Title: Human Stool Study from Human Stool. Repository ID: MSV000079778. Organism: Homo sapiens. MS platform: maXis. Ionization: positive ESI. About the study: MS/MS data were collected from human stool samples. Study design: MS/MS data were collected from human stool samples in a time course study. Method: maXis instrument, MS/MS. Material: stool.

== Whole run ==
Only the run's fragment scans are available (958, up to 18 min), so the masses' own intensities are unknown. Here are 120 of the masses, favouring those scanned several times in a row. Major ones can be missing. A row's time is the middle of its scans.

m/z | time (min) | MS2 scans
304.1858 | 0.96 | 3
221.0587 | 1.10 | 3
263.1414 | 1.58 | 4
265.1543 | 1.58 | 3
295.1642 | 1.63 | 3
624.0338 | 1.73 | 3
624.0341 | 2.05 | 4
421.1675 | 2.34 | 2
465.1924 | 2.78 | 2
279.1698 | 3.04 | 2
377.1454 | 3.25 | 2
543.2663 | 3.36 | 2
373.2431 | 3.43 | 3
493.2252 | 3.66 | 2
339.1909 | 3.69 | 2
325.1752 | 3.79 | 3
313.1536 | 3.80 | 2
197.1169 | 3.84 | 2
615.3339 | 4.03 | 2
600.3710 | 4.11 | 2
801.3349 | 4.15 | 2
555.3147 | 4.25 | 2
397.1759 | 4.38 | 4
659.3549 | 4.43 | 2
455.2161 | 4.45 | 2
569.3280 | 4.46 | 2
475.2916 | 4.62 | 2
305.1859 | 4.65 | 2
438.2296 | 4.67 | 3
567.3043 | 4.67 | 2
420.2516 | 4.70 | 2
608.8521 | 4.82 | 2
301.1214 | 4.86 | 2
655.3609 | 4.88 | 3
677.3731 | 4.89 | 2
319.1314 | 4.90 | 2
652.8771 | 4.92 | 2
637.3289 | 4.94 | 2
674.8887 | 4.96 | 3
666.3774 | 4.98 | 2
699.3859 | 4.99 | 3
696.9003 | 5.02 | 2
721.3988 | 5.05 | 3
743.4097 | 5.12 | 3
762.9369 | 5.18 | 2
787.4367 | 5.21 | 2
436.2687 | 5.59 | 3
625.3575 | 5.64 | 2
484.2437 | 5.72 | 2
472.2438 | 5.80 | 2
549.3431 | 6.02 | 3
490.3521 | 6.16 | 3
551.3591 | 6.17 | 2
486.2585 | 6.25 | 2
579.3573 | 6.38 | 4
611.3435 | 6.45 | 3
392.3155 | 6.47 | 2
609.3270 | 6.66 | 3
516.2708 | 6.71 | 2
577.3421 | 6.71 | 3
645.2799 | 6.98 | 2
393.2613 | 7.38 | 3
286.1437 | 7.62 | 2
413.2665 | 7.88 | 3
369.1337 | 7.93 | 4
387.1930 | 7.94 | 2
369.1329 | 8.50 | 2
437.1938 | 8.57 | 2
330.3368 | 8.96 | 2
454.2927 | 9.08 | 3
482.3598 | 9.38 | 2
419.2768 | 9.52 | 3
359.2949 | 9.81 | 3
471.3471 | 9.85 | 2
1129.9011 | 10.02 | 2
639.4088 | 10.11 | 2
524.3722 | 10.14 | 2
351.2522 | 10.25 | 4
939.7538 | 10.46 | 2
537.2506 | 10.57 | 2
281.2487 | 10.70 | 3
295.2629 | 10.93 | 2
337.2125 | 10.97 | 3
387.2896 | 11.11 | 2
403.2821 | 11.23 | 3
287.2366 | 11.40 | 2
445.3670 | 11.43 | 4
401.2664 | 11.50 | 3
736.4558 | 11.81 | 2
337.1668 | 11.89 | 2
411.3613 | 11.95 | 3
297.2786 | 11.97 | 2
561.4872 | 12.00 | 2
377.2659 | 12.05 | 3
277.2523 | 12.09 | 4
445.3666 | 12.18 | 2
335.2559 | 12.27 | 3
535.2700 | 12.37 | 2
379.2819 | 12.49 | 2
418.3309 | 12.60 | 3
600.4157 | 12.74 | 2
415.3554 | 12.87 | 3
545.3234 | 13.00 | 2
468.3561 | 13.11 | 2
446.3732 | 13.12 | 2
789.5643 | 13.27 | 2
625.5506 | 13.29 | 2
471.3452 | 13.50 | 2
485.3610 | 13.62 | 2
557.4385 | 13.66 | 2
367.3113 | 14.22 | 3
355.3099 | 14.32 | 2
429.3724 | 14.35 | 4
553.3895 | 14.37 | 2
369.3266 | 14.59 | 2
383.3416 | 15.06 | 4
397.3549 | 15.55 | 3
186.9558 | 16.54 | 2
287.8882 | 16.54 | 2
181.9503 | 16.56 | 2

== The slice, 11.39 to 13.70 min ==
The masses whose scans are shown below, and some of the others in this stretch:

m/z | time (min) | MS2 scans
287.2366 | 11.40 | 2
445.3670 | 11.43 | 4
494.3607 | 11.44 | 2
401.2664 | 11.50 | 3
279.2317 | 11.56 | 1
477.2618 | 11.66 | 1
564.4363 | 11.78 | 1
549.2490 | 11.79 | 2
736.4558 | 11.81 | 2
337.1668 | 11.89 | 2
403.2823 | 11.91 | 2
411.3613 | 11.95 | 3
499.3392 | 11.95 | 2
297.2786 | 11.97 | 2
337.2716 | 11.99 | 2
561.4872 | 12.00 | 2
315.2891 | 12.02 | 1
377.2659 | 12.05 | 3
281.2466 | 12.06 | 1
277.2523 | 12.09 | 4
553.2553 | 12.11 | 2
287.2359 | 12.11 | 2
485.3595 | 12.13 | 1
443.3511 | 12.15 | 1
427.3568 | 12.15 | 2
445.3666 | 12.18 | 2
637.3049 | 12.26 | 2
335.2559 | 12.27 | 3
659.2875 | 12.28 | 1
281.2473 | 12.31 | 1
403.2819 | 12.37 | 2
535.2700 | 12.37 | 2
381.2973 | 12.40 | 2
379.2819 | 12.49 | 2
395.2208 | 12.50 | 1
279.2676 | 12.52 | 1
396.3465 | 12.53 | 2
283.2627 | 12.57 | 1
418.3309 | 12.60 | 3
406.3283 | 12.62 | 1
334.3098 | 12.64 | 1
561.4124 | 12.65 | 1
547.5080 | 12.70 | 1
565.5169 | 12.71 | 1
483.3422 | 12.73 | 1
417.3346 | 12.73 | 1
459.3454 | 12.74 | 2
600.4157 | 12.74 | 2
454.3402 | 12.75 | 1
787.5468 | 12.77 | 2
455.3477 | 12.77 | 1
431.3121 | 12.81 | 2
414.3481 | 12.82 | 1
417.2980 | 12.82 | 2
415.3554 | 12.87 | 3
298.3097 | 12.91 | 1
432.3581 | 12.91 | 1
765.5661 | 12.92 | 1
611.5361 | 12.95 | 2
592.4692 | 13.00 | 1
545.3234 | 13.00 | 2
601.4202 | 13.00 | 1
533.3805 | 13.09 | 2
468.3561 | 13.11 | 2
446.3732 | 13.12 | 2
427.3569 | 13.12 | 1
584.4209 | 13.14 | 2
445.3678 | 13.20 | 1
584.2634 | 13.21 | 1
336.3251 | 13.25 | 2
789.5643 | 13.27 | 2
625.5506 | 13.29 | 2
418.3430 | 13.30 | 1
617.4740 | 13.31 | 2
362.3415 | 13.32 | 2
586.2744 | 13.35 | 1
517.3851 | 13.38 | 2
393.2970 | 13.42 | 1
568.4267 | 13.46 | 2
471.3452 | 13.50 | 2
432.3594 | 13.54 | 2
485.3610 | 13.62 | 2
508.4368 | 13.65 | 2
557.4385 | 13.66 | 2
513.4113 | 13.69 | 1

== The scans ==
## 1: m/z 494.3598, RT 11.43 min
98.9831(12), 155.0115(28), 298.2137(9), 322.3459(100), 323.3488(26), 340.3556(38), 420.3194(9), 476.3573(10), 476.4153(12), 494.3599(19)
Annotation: Probably LPE O-20:1, C25H52NO6P, as [M+H]+.
Annotated peaks:
155.0115 = C3H8O5P+
298.2137 = C13H33NO4P+
322.3459 = C22H44N+
494.3599 = precursor

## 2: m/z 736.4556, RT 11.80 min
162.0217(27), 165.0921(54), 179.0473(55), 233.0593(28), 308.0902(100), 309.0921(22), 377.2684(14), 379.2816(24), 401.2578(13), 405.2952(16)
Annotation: Ion C39H66N3O8S+, likely [M+H]+ of C39H65N3O8S; structure open.
Annotated peaks:
162.0217 = C5H8NO3S+
165.0921 = C10H13O2+
308.0902 = C10H18N3O6S+
377.2684 = C23H37O4+
379.2816 = C18H39N2O6+
401.2578 = C27H33N2O+

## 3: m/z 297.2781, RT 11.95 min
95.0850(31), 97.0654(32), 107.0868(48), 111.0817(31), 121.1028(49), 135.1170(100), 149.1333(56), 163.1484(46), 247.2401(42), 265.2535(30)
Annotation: The ion is C19H37O2+. A better scan would help confirm this.

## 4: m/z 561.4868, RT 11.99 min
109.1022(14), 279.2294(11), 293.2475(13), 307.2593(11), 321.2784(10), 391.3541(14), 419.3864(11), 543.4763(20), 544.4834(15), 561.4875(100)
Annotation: The ion is C36H65O4+. Likely class: Fatty Acyls.
Annotated peaks:
109.1022 = C8H13+
293.2475 = C19H33O2+
321.2784 = C21H37O2+
543.4763 = C36H63O3+
544.4834 = C36H64O3+•
561.4875 = precursor

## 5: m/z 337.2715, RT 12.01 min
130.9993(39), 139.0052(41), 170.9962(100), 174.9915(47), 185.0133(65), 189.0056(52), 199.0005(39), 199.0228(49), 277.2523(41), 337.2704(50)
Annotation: Best ion formula, uncertain: C19H38NaO3+. This ion alone may not settle the call. Some main peaks are unassigned, so the spectrum may be mixed.

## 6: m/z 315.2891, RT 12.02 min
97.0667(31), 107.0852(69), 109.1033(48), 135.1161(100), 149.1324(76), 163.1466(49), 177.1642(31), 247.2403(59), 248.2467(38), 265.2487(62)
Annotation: Best ion formula, uncertain: C19H39O3+. This ion alone may not settle the call. Some main peaks are unassigned, so the spectrum may be mixed.

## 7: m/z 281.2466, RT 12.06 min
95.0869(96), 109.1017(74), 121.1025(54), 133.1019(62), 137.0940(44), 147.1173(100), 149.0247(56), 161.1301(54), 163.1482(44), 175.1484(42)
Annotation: The ion is C18H33O2+. A better scan would help confirm this.

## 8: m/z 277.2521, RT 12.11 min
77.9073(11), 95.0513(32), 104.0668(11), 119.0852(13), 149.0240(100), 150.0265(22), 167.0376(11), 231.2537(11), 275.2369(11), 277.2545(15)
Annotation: Best ion formula, uncertain: C19H33O+. A better scan would help confirm this. Some main peaks are unassigned, so the spectrum may be mixed.

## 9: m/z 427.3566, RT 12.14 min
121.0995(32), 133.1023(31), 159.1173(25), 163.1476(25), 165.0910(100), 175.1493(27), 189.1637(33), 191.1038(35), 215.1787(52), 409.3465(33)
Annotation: The ion is C29H47O2+.
Annotated peaks:
133.1023 = C10H13+
159.1173 = C12H15+
163.1476 = C12H19+
165.0910 = C10H13O2+
175.1493 = C13H19+
189.1637 = C14H21+
215.1787 = C16H23+
409.3465 = C29H45O+

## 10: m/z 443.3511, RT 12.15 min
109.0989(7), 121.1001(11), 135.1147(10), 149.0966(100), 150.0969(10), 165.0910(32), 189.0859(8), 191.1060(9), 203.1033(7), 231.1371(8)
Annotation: The ion is C29H47O3+.
Annotated peaks:
149.0966 = C10H13O+
165.0910 = C10H13O2+
191.1060 = C12H15O2+

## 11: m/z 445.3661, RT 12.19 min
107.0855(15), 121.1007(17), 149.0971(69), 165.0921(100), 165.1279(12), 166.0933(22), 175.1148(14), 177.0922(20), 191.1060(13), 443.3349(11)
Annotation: Best ion formula, uncertain: C29H49O3+. Likely class: Prenol lipids.
Annotated peaks:
107.0855 = C8H11+
121.1007 = C9H13+
149.0971 = C10H13O+
165.0921 = C10H13O2+
165.1279 = C11H17O+
177.0922 = C11H13O2+
191.1060 = C12H15O2+

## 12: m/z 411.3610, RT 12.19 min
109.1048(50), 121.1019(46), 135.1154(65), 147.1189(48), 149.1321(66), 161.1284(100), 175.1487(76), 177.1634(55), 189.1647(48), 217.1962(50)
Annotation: The ion is C29H47O+.
Annotated peaks:
121.1019 = C9H13+
149.1321 = C11H17+
175.1487 = C13H19+
177.1634 = C13H21+
189.1647 = C14H21+
217.1962 = C16H25+

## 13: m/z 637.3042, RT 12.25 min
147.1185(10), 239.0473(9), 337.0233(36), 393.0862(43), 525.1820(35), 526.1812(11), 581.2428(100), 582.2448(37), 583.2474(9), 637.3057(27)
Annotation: Best ion formula, uncertain: C33H51O8P2+.
Annotated peaks:
239.0473 = C11H12O4P+
337.0233 = C11H15O8P2+
393.0862 = C15H23O8P2+
525.1820 = C25H35O8P2+
581.2428 = C29H43O8P2+
637.3057 = precursor

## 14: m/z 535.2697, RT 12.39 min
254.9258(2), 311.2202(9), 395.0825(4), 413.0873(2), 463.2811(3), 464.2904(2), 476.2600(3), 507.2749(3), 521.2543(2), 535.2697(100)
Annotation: Mass differences fit CO to 507.2749.

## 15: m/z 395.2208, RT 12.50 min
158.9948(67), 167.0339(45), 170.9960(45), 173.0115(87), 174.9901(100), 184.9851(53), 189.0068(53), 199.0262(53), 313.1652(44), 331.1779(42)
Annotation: Likely metal adduct ion. A better scan would help confirm this.

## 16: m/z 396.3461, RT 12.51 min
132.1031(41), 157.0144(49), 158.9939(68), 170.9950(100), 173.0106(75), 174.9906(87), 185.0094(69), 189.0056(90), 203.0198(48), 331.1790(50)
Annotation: Best ion formula, uncertain: C24H46NO3+. Some main peaks are unassigned, so the spectrum may be mixed.

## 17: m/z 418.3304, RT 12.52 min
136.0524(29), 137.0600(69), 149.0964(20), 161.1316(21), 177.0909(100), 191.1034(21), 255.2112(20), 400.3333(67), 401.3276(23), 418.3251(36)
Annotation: Tentatively the lipid FA 18:1 amide of leucine (C24H45NO3, [M+Na]+). This ion alone may not settle the call.
Annotated peaks:
136.0524 = C8H8O2+•
137.0600 = C8H9O2+
149.0964 = C10H13O+
177.0909 = C11H13O2+
418.3251 = precursor

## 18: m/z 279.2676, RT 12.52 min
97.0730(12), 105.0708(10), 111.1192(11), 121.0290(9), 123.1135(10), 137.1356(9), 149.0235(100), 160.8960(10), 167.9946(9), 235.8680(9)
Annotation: Not annotated.

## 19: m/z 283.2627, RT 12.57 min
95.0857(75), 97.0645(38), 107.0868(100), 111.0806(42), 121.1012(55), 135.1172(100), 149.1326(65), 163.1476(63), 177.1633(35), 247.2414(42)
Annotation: Ion C18H35O2+, likely [M+H]+ of C18H34O2; structure open.
Annotated peaks:
95.0857 = C7H11+
97.0645 = C6H9O+
111.0806 = C7H11O+
121.1012 = C9H13+
135.1172 = C10H15+
149.1326 = C11H17+
247.2414 = C18H31+

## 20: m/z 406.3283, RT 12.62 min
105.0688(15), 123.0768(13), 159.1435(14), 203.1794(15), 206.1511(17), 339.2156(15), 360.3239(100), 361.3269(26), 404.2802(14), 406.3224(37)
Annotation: Mass differences fit CH2O2 to 360.3239. Candidate ion formulas, none certain: C20H44N3O5+ 0.18.

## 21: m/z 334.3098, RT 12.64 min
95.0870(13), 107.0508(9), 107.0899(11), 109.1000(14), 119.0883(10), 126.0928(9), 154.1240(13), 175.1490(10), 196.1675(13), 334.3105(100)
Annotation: Best ion formula, uncertain: C22H40NO+. A better scan would help confirm this.

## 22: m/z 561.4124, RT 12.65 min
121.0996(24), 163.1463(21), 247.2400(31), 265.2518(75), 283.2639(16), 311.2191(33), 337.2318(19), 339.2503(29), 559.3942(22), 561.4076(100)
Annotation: Not annotated.

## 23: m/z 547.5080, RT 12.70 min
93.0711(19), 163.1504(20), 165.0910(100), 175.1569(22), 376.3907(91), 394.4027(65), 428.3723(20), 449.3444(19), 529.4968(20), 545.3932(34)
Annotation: Best ion formula, uncertain: C36H67O3+. Some main peaks are unassigned, so the spectrum may be mixed.

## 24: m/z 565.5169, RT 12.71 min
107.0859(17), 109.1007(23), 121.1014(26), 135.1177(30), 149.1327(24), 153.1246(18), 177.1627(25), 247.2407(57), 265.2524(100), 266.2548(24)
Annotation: Best ion formula, uncertain: C36H69O4+. The call may need more than this one scan.
Annotated peaks:
107.0859 = C8H11+
109.1007 = C8H13+
121.1014 = C9H13+
135.1177 = C10H15+
149.1327 = C11H17+
265.2524 = C18H33O+

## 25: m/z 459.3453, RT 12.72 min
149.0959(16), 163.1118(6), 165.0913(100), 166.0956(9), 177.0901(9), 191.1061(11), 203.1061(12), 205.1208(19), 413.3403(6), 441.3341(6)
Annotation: Ion C29H47O4+, likely [M+H]+ of C29H46O4; structure open. Likely class: Prenol lipids.
Annotated peaks:
149.0959 = C10H13O+
163.1118 = C11H15O+
165.0913 = C10H13O2+
191.1061 = C12H15O2+
203.1061 = C13H15O2+
413.3403 = C28H45O2+
Ranked candidates for C29H46O4 [M+H]+:
13% CC(=CCCC(C)CCCC(C)CCCC1(C)CCc2c(C)c(O)c(C)c(C)c2O1)C(=O)O (in silico)
10% Cc1c(C)c2c(c(C=O)c1O)CCC(C)(C(=O)CCC(C)CCCC(C)CCCC(C)C)O2
77% other

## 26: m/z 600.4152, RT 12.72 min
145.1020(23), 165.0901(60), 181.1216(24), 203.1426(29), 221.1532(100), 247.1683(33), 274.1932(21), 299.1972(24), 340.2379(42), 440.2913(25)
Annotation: Fragments with one fitting formula: 145.1020 C11H13+.

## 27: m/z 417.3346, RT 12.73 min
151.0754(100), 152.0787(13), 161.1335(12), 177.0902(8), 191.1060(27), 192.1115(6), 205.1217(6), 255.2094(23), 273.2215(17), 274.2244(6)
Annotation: The ion is C27H45O3+. A better scan would help confirm this.
Annotated peaks:
151.0754 = C9H11O2+
161.1335 = C12H17+
191.1060 = C12H15O2+
205.1217 = C13H17O2+
273.2215 = C19H29O+
Ranked candidates for C27H44O3 [M+H]+:
18% Tigogenin, CC1CCC2(OC1)OC1CC3C4CCC5CC(O)CCC5(C)C4CCC3(C)C1C2C
9% CC1CCC2(OC1)OC1CC3C4CCC5CCC(O)CC5(C)C4CCC3(C)C1C2C
8% CC1=C(CCC(C)CO)OC2CC3C4CCC5CC(O)CCC5(C)C4CCC3(C)C12
4% CC1CCC2(OC1)OC1CC3C4CCC5CCCCC5(C)C4CC(O)C3(C)C1C2C
61% other

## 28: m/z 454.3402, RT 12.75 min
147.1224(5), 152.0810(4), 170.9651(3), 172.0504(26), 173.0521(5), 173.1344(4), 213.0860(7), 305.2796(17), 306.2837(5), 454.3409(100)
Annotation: No confident match or formula.

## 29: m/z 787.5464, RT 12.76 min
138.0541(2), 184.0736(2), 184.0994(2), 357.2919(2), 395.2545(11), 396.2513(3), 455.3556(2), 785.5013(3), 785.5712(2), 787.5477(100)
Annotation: Best ion formula, uncertain: C48H76NaO7+. This ion alone may not settle the call.

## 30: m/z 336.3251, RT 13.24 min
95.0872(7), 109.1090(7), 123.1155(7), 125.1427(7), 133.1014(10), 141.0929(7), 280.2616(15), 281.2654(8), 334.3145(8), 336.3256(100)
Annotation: Best ion formula, uncertain: C22H42NO+. A better scan would help confirm this.

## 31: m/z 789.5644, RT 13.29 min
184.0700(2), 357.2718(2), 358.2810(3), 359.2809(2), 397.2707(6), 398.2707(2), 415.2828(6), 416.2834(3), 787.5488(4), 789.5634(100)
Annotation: Tentatively CC(CCC(=O)O)C1CCC2C3C(O)CC4CC(OC(=O)CCC(C)C5CCC6C7CCC8CC(O)CCC8(C)C7CC(O)C56C)CCC4(C)C3CCC12C or a related isomer (C48H78O7, [M+Na]+).

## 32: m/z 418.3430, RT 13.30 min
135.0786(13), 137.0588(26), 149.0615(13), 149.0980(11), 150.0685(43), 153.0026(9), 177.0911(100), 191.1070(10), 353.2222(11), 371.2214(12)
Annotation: Candidate ion formulas, none certain: C25H44N3O2+ 0.21.

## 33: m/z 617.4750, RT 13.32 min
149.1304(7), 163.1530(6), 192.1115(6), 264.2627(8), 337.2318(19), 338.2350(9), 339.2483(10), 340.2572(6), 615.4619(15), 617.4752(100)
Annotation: Best ion formula, uncertain: C36H66NaO6+. A better scan would help confirm this.

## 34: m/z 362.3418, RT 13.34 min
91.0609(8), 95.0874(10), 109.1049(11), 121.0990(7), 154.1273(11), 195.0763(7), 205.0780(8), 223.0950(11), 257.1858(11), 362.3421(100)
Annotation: Best ion formula, uncertain: C24H44NO+.

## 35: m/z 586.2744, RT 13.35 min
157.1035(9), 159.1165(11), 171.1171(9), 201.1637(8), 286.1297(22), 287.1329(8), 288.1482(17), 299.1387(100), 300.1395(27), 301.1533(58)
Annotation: Fragments with one fitting formula: 171.1171 C13H15+, 159.1165 C12H15+.

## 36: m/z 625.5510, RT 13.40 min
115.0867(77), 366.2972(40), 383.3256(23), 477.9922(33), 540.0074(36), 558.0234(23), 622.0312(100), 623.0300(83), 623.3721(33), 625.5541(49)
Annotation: Best ion formula, uncertain: C37H73N2O5+. Some main peaks are unassigned, so the spectrum may be mixed.

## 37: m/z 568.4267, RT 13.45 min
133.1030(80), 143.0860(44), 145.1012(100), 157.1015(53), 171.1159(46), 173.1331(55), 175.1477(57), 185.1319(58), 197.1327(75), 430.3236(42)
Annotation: Fragments with one fitting formula: 173.1331 C13H17+, 157.1015 C12H13+, 145.1012 C11H13+, 143.0860 C11H11+.

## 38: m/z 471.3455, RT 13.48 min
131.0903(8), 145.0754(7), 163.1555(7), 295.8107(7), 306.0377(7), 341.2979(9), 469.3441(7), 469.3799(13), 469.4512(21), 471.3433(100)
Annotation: Fragments with one fitting formula: 163.1555 C6H19N4O+, 145.0754 C9H9N2+.

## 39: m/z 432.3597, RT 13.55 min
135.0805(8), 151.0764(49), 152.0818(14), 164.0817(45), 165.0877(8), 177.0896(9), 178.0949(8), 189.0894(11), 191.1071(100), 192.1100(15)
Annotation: Candidate ion formulas, none certain: C26H46N3O2+ 0.65. The first would be C26H45N3O2 as [M+H]+. If C26H46N3O2+: peaks explained: 191.1071 C12H15O2+, 164.0817 C8H10N3O+, 151.0764 C9H11O2+, 135.0805 C9H11O+.

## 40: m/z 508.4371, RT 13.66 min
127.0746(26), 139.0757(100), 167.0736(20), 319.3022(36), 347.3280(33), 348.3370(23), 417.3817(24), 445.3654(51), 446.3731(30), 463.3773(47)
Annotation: No confident match or formula.

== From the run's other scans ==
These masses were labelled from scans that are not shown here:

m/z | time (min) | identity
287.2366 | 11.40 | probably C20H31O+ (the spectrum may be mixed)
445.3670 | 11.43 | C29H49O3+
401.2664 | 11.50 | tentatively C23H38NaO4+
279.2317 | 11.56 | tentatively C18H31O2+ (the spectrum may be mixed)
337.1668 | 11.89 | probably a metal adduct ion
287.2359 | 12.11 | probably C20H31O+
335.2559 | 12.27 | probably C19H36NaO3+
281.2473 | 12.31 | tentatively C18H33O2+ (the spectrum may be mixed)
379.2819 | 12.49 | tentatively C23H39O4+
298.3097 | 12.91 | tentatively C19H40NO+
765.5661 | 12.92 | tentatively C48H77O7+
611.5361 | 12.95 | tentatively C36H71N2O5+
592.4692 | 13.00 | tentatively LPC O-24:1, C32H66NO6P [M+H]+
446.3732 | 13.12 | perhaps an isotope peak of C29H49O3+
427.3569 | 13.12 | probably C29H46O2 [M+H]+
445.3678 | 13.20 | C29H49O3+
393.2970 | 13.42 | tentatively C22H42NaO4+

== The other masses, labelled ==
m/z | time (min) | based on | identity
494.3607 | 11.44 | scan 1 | likely LPE O-20:1, C25H52NO6P [M+H]+
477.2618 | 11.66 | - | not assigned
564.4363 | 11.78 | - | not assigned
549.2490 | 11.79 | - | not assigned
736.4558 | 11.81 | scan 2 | probably C39H65N3O8S [M+H]+
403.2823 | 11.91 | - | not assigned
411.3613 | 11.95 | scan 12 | C29H47O+
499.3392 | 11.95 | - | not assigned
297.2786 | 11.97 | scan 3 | probably C19H37O2+
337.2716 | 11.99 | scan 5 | tentatively C19H38NaO3+ (the spectrum may be mixed)
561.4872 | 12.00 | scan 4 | C36H65O4+
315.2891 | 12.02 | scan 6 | tentatively C19H39O3+ (the spectrum may be mixed)
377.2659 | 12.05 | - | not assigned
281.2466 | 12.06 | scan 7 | probably C18H33O2+
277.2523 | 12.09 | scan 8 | tentatively C19H33O+ (the spectrum may be mixed)
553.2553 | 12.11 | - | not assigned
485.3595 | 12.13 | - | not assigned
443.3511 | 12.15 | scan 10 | C29H47O3+
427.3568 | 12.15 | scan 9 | C29H47O2+
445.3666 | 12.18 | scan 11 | tentatively C29H49O3+
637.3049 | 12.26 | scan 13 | tentatively C33H51O8P2+
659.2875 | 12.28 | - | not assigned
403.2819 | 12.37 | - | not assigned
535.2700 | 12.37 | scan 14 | not assigned
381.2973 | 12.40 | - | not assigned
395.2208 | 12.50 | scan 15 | probably a metal adduct ion
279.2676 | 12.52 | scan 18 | not assigned
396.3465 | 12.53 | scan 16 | tentatively C24H46NO3+ (the spectrum may be mixed)
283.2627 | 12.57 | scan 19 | probably C18H34O2 [M+H]+
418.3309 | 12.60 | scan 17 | tentatively FA 18:1 amide of leucine, C24H45NO3 [M+Na]+
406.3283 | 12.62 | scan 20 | not assigned
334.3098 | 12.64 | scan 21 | tentatively C22H40NO+
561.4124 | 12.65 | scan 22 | not assigned
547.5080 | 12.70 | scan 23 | tentatively C36H67O3+ (the spectrum may be mixed)
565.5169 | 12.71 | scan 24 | tentatively C36H69O4+
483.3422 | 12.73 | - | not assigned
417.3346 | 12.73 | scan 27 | probably C27H45O3+
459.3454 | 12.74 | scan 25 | probably C29H46O4 [M+H]+
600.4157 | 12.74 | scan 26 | not assigned
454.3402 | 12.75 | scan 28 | not assigned
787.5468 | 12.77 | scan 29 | tentatively C48H76NaO7+
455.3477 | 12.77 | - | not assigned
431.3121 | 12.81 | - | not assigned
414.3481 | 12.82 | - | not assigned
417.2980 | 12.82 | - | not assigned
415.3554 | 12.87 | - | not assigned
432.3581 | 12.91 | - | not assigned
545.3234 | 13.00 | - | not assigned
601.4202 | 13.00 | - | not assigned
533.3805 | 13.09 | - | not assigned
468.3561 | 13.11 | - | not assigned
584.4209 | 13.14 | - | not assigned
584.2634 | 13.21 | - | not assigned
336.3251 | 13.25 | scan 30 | tentatively C22H42NO+
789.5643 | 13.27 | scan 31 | tentatively CC(CCC(=O)O)C1CCC2C3C(O)CC4CC(OC(=O)CCC(C)C5CCC6C7CCC8CC(O)CCC8(C)C7CC(O)C56C)CCC4(C)C3CCC12C or an isomer, C48H78O7 [M+Na]+
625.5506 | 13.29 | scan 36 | tentatively C37H73N2O5+ (the spectrum may be mixed)
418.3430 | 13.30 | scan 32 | not assigned
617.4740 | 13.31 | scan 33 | tentatively C36H66NaO6+
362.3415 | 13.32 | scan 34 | tentatively C24H44NO+
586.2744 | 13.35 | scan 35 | not assigned
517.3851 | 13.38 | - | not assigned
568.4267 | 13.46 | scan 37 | not assigned
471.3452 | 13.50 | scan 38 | not assigned
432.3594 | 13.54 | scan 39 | not assigned
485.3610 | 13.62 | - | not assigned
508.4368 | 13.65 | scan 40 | not assigned
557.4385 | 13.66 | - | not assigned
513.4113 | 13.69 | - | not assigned